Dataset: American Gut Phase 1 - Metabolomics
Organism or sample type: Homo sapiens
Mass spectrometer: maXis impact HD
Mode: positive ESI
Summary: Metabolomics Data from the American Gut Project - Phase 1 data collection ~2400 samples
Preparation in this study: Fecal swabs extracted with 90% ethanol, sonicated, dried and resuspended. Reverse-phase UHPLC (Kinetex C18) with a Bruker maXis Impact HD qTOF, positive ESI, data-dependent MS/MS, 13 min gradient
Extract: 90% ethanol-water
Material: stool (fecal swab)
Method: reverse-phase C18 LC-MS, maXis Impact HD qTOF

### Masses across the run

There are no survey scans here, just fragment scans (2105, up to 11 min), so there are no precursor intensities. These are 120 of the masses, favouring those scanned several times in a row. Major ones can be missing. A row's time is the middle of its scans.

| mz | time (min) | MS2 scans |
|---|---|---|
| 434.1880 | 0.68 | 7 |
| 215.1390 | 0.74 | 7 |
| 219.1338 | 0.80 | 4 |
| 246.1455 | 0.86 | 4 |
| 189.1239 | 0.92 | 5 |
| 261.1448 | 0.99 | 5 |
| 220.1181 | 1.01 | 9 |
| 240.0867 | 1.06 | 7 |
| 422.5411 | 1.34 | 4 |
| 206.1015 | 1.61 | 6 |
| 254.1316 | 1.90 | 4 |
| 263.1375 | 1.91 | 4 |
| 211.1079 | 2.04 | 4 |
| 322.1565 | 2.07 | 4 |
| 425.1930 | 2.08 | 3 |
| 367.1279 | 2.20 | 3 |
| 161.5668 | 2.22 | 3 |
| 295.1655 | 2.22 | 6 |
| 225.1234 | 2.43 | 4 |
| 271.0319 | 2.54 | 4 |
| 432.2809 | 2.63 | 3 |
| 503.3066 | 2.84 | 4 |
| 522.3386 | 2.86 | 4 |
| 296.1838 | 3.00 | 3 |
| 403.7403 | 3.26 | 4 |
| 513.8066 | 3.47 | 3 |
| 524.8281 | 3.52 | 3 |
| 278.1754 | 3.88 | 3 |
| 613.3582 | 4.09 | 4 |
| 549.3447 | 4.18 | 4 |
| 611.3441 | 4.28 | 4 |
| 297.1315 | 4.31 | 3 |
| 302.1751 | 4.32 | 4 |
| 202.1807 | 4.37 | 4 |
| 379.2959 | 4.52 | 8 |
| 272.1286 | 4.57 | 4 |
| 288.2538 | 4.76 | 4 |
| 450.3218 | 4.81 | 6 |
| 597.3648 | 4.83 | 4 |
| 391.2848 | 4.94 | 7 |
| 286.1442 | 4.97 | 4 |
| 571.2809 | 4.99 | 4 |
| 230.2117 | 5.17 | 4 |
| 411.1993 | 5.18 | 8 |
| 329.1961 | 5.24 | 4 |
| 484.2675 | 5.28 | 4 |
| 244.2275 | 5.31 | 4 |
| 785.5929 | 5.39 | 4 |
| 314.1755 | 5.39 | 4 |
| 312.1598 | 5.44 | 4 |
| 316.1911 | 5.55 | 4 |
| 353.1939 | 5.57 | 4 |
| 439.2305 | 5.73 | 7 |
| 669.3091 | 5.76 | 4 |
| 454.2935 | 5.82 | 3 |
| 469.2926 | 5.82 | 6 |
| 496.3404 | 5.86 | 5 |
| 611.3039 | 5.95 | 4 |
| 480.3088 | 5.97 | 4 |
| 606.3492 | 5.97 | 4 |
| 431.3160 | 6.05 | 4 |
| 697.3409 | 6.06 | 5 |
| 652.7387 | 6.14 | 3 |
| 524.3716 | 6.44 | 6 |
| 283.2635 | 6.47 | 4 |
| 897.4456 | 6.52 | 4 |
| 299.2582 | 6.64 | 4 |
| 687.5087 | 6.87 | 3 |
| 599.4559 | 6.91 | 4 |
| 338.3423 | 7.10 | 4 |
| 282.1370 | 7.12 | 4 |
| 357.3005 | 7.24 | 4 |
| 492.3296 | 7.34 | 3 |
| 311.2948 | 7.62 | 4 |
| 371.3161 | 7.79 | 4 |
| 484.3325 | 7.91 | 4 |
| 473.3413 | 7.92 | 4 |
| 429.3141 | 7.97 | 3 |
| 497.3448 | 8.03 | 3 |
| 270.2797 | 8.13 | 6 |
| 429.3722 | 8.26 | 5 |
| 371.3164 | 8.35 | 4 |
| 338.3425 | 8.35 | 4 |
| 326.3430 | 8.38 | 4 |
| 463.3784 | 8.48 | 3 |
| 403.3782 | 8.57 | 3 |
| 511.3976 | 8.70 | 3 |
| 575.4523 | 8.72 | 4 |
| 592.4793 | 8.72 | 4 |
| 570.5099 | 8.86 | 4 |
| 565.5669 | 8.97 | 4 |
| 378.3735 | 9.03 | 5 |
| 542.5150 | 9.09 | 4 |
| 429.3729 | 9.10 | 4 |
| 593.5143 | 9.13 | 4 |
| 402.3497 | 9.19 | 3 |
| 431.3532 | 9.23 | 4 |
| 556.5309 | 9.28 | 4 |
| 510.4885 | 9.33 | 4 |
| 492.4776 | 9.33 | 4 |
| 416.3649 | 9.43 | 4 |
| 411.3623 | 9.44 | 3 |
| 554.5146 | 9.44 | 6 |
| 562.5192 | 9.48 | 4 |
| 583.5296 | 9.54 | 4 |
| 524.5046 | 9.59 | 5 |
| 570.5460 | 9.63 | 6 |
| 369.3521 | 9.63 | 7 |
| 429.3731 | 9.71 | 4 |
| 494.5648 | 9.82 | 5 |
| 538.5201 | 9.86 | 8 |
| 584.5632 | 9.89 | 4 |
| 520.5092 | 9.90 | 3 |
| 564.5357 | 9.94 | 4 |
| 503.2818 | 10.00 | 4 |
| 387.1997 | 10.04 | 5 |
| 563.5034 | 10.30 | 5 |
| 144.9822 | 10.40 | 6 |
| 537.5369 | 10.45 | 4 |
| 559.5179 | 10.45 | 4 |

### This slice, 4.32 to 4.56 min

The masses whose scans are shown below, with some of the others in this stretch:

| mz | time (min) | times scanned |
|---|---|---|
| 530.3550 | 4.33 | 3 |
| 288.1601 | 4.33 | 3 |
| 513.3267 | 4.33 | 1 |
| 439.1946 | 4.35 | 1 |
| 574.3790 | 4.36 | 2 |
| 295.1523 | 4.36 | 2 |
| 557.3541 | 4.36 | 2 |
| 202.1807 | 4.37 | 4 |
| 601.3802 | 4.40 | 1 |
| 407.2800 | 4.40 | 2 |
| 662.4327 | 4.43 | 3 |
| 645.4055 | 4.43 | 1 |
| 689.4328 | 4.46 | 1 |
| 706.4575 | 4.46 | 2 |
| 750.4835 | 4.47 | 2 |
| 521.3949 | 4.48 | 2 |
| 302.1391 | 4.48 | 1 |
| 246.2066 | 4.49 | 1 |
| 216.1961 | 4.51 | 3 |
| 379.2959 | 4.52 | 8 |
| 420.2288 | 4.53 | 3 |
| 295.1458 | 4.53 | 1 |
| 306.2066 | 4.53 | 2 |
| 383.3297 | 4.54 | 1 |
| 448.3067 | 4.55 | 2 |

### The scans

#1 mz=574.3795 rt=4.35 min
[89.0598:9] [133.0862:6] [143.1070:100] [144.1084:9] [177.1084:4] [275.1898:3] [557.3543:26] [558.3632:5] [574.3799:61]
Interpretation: Tentatively CCCCCC(=O)OCCOCCOCCOCCOCCOCCOCCOCCOCCOCCO (C26H52O12, [M+NH4]+). Class: Fatty Acyls.
Assigned peaks:
- 574.3799 = C26H56NO12+ precursor
- 557.3543 = C26H53O12+
- 143.1070 = C8H15O2+
- 133.0862 = C6H13O3+
- 89.0598 = C4H9O2+
Chance of each structure for C26H52O12 [M+NH4]+:
- 69% CCCCCC(=O)OCCOCCOCCOCCOCCOCCOCCOCCOCCOCCO
- 4% CCC(C)(C)C(=O)OCCOCCOCCOCCOCCOCCOCCOCCOCCOCCO
- 27% not listed

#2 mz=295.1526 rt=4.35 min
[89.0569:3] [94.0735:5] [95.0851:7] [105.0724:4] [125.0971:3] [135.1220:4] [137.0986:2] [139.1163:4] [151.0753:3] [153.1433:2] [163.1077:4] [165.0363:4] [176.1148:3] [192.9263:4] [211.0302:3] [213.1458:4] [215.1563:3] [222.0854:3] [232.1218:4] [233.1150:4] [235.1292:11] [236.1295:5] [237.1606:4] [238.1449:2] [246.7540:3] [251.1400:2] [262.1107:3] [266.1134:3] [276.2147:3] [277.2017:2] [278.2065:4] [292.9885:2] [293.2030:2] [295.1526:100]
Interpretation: The ion is C14H24NaO5+. This scan alone may not settle the call.

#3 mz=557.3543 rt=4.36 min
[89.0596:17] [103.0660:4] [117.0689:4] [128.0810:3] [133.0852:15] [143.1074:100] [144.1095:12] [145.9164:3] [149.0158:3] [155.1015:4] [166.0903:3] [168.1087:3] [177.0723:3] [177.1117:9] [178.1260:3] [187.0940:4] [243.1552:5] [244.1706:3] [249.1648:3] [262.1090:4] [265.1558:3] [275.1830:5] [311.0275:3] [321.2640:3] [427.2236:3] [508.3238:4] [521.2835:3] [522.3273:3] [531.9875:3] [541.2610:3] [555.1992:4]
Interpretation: Comes out with scan 1, and together they fit one molecule, C26H52O12, as [M+NH4]+ there and [M+H]+ here. That would make the ion C26H53O12+.
Assigned peaks:
- 177.1117 = C8H17O4+
- 143.1074 = C8H15O2+
- 133.0852 = C6H13O3+
- 89.0596 = C4H9O2+

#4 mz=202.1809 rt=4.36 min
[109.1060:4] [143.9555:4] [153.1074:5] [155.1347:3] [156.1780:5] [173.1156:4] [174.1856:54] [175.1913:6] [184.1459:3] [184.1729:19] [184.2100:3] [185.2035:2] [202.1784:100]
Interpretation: Precursor loses CO to 174.1856. Fragments with one fitting formula: 174.1856 C10H24NO+. No formula scored well. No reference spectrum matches.

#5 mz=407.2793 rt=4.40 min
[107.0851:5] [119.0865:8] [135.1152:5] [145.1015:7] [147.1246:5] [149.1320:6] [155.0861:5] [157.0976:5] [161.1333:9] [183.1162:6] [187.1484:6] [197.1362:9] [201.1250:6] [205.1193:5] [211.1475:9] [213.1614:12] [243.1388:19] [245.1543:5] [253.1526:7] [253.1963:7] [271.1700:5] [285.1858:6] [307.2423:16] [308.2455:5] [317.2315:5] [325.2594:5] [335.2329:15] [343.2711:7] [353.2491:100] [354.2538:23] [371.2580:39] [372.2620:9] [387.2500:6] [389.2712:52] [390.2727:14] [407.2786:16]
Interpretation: Ion C24H39O5+, likely [M+H]+ of C24H38O5; structure open. This scan alone may not settle the call.
Assigned peaks:
- 407.2786 = C24H39O5+ precursor
- 371.2580 = C24H35O3+
- 353.2491 = C24H33O2+
- 317.2315 = C17H33O5+
- 307.2423 = C23H31+
- 245.1543 = C16H21O2+
- 187.1484 = C14H19+
- 183.1162 = C14H15+
- 161.1333 = C12H17+
- 155.0861 = C12H11+
- 149.1320 = C11H17+
- 145.1015 = C11H13+
- 119.0865 = C9H11+
- 107.0851 = C8H11+

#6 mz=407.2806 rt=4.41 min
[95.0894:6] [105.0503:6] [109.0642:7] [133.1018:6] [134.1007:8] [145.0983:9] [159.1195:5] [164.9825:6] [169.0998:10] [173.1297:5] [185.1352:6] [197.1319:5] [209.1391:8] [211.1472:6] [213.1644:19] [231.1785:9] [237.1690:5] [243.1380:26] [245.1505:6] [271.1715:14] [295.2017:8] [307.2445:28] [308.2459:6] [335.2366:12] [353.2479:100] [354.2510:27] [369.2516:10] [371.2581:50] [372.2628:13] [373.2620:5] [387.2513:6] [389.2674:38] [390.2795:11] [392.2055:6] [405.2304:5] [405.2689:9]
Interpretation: The ion is C24H39O5+. This scan alone may not settle the call.
Assigned peaks:
- 371.2581 = C24H35O3+
- 353.2479 = C24H33O2+
- 335.2366 = C24H31O+
- 237.1690 = C11H25O5+
- 213.1644 = C16H21+
- 209.1391 = C9H21O5+
- 197.1319 = C15H17+
- 133.1018 = C10H13+
- 109.0642 = C7H9O+

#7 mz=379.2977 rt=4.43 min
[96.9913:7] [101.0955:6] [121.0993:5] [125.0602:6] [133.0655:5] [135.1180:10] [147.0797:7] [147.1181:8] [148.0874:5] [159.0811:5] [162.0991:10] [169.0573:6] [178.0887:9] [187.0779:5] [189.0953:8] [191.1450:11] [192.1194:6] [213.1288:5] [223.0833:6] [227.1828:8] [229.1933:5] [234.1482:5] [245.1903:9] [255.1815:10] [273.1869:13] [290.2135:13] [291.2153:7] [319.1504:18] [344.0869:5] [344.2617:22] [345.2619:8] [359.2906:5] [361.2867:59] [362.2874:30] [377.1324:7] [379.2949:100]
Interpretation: Ion formula probably C22H39N2O3+. This scan alone may not settle the call.

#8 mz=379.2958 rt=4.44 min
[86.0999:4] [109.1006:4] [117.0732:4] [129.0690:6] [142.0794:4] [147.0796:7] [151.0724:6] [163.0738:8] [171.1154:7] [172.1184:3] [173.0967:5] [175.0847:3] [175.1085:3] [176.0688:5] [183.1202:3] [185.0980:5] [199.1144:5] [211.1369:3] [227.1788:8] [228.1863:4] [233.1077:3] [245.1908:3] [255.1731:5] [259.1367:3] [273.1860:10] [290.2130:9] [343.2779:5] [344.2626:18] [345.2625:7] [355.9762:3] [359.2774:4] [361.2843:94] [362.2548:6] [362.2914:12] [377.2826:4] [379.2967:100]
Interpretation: Ion formula probably C22H39N2O3+.
Assigned peaks:
- 379.2967 = C22H39N2O3+ precursor
- 361.2843 = C22H37N2O2+
- 290.2130 = C18H28NO2+
- 173.0967 = C12H13O+

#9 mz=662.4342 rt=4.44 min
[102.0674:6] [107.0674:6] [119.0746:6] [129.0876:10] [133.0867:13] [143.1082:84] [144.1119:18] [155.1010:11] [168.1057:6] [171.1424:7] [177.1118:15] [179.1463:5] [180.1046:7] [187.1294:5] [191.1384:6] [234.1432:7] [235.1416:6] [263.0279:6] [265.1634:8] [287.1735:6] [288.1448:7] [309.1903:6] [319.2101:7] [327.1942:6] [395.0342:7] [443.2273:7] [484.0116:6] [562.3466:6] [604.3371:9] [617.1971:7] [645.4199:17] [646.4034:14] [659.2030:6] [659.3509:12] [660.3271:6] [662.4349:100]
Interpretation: Ion formula probably C30H64NO14+. Some main peaks are unassigned, so the spectrum may be mixed.

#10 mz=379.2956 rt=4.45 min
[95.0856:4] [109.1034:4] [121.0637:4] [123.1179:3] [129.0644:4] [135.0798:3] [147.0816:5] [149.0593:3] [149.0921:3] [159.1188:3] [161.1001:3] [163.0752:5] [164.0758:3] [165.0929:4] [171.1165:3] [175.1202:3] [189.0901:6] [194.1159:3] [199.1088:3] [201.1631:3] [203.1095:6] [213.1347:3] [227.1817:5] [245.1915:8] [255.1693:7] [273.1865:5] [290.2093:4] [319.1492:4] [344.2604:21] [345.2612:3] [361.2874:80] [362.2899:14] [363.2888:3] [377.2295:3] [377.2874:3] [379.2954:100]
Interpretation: Ion formula probably C22H39N2O3+. This scan alone may not settle the call.

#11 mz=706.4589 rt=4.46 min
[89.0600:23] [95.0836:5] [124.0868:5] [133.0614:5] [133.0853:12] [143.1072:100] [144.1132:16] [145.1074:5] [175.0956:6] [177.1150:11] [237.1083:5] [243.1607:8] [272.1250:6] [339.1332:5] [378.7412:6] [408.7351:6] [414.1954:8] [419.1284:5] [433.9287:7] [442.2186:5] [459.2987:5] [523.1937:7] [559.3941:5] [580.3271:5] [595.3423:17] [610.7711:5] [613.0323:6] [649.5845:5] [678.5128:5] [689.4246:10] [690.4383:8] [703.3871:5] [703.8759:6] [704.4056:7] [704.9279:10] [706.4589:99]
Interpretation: Ion formula probably C32H68NO15+. This scan alone may not settle the call.
Assigned peaks:
- 706.4589 = C32H68NO15+ precursor
- 177.1150 = C11H15NO+•
- 143.1072 = C8H15O2+
- 133.0853 = C6H13O3+
- 89.0600 = C4H9O2+

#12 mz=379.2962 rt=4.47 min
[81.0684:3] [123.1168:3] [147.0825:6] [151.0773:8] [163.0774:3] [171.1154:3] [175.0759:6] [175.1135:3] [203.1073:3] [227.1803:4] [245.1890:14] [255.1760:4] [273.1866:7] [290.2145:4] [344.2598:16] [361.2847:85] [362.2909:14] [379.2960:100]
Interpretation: Ion formula probably C22H39N2O3+. This scan alone may not settle the call.
Assigned peaks:
- 379.2960 = C22H39N2O3+ precursor
- 361.2847 = C22H37N2O2+
- 344.2598 = C22H34NO2+
- 175.0759 = C11H11O2+

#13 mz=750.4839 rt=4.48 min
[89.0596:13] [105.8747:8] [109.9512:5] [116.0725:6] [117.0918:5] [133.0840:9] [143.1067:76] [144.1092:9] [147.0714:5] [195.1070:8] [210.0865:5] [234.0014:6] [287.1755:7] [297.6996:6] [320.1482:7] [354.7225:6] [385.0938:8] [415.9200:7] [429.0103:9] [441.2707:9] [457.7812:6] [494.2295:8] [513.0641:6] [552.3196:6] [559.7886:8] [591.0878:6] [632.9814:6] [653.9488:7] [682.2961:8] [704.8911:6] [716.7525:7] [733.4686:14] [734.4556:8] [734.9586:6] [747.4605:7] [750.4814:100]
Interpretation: Fragments with one fitting formula: 117.0918 C6H13O2+, 89.0596 C4H9O2+. No formula scored well. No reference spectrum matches.

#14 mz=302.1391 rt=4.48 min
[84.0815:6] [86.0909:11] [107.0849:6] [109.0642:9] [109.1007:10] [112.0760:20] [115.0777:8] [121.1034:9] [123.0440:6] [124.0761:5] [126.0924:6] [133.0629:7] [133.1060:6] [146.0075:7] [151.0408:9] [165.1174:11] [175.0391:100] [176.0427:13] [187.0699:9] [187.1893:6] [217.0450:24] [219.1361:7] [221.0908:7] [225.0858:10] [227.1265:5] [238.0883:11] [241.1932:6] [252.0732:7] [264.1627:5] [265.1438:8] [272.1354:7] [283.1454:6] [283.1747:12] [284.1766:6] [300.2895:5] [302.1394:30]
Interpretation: The ion is C17H20NO4+.
Assigned peaks:
- 302.1394 = C17H20NO4+ precursor
- 175.0391 = C10H7O3+
- 126.0924 = C7H12NO+
- 124.0761 = C7H10NO+
- 123.0440 = C7H7O2+
- 112.0760 = C6H10NO+
- 109.1007 = C8H13+
- 109.0642 = C7H9O+
- 107.0849 = C8H11+
- 84.0815 = C5H10N+

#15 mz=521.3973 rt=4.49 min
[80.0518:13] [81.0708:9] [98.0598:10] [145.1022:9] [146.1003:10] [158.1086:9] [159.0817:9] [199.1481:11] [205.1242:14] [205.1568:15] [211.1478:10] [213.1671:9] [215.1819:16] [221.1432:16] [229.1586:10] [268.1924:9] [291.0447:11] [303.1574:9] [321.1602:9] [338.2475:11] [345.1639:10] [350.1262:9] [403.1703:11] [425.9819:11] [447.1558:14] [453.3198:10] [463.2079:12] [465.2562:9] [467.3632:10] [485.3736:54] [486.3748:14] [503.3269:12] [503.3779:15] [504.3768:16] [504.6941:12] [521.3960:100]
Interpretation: Ion formula probably C30H53N2O5+. This scan alone may not settle the call.

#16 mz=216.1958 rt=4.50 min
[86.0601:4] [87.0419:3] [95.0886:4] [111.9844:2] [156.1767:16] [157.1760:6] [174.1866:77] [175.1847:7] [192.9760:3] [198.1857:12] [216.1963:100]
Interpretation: The ion is C12H26NO2+. This scan alone may not settle the call.

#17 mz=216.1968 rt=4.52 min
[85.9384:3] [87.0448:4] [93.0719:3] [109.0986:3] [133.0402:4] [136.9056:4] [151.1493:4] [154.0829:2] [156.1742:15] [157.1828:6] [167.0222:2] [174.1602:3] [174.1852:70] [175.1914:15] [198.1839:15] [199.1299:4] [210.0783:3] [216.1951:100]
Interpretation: Ion C12H26NO2+, likely [M+H]+ of C12H25NO2; structure open. This scan alone may not settle the call.
Assigned peaks:
- 216.1951 = C12H26NO2+ precursor
- 174.1852 = C10H24NO+
- 156.1742 = C10H22N+
- 151.1493 = C11H19+
- 87.0448 = C4H7O2+
Chance of each structure for C12H25NO2 [M+H]+:
- 8% CC(=O)NCCCCCCCCCCO (in silico)
- 5% CCCCCCCCN(CCO)C(C)=O (in silico)
- 87% not listed

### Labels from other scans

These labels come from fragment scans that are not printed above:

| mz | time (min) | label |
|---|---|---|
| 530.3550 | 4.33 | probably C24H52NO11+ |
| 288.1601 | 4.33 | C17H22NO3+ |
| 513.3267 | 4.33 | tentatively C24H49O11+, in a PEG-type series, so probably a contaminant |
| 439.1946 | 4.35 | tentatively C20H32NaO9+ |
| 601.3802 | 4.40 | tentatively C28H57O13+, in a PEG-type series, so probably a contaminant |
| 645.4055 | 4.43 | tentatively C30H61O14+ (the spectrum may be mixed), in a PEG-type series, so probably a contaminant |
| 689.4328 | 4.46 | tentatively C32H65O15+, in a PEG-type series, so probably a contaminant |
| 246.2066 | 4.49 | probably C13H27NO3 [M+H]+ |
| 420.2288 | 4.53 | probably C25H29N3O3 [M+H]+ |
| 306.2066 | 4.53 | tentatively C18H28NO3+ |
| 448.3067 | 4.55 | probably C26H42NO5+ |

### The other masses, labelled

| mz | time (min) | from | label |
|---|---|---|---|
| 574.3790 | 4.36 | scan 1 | tentatively CCCCCC(=O)OCCOCCOCCOCCOCCOCCOCCOCCOCCOCCO, C26H52O12 [M+NH4]+, usually a lab contaminant |
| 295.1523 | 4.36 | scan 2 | probably C14H24NaO5+ |
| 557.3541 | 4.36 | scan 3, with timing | probably [M+H]+ of the molecule that gives 574.3790 (tentatively CCCCCC(=O)OCCOCCOCCOCCOCCOCCOCCOCCOCCOCCO), usually a lab contaminant |
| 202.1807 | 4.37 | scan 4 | unknown |
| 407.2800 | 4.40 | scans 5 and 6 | probably C24H38O5 [M+H]+ |
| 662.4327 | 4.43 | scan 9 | tentatively C30H64NO14+ (the spectrum may be mixed) |
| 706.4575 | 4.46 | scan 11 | tentatively C32H68NO15+ |
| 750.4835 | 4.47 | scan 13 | unknown |
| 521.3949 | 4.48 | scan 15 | tentatively C30H53N2O5+ |
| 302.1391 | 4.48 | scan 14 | C17H20NO4+ |
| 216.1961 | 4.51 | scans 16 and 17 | probably C12H25NO2 [M+H]+ |
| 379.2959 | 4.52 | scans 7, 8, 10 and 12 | tentatively C22H39N2O3+ |
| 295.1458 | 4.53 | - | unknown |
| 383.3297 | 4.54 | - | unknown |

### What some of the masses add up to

- At 4.36 min, 2 masses probably come from one molecule, tentatively CCCCCC(=O)OCCOCCOCCOCCOCCOCCOCCOCCOCCOCCO (C26H52O12), usually a lab contaminant: 574.3790 [M+NH4]+ and 557.3541 [M+H]+.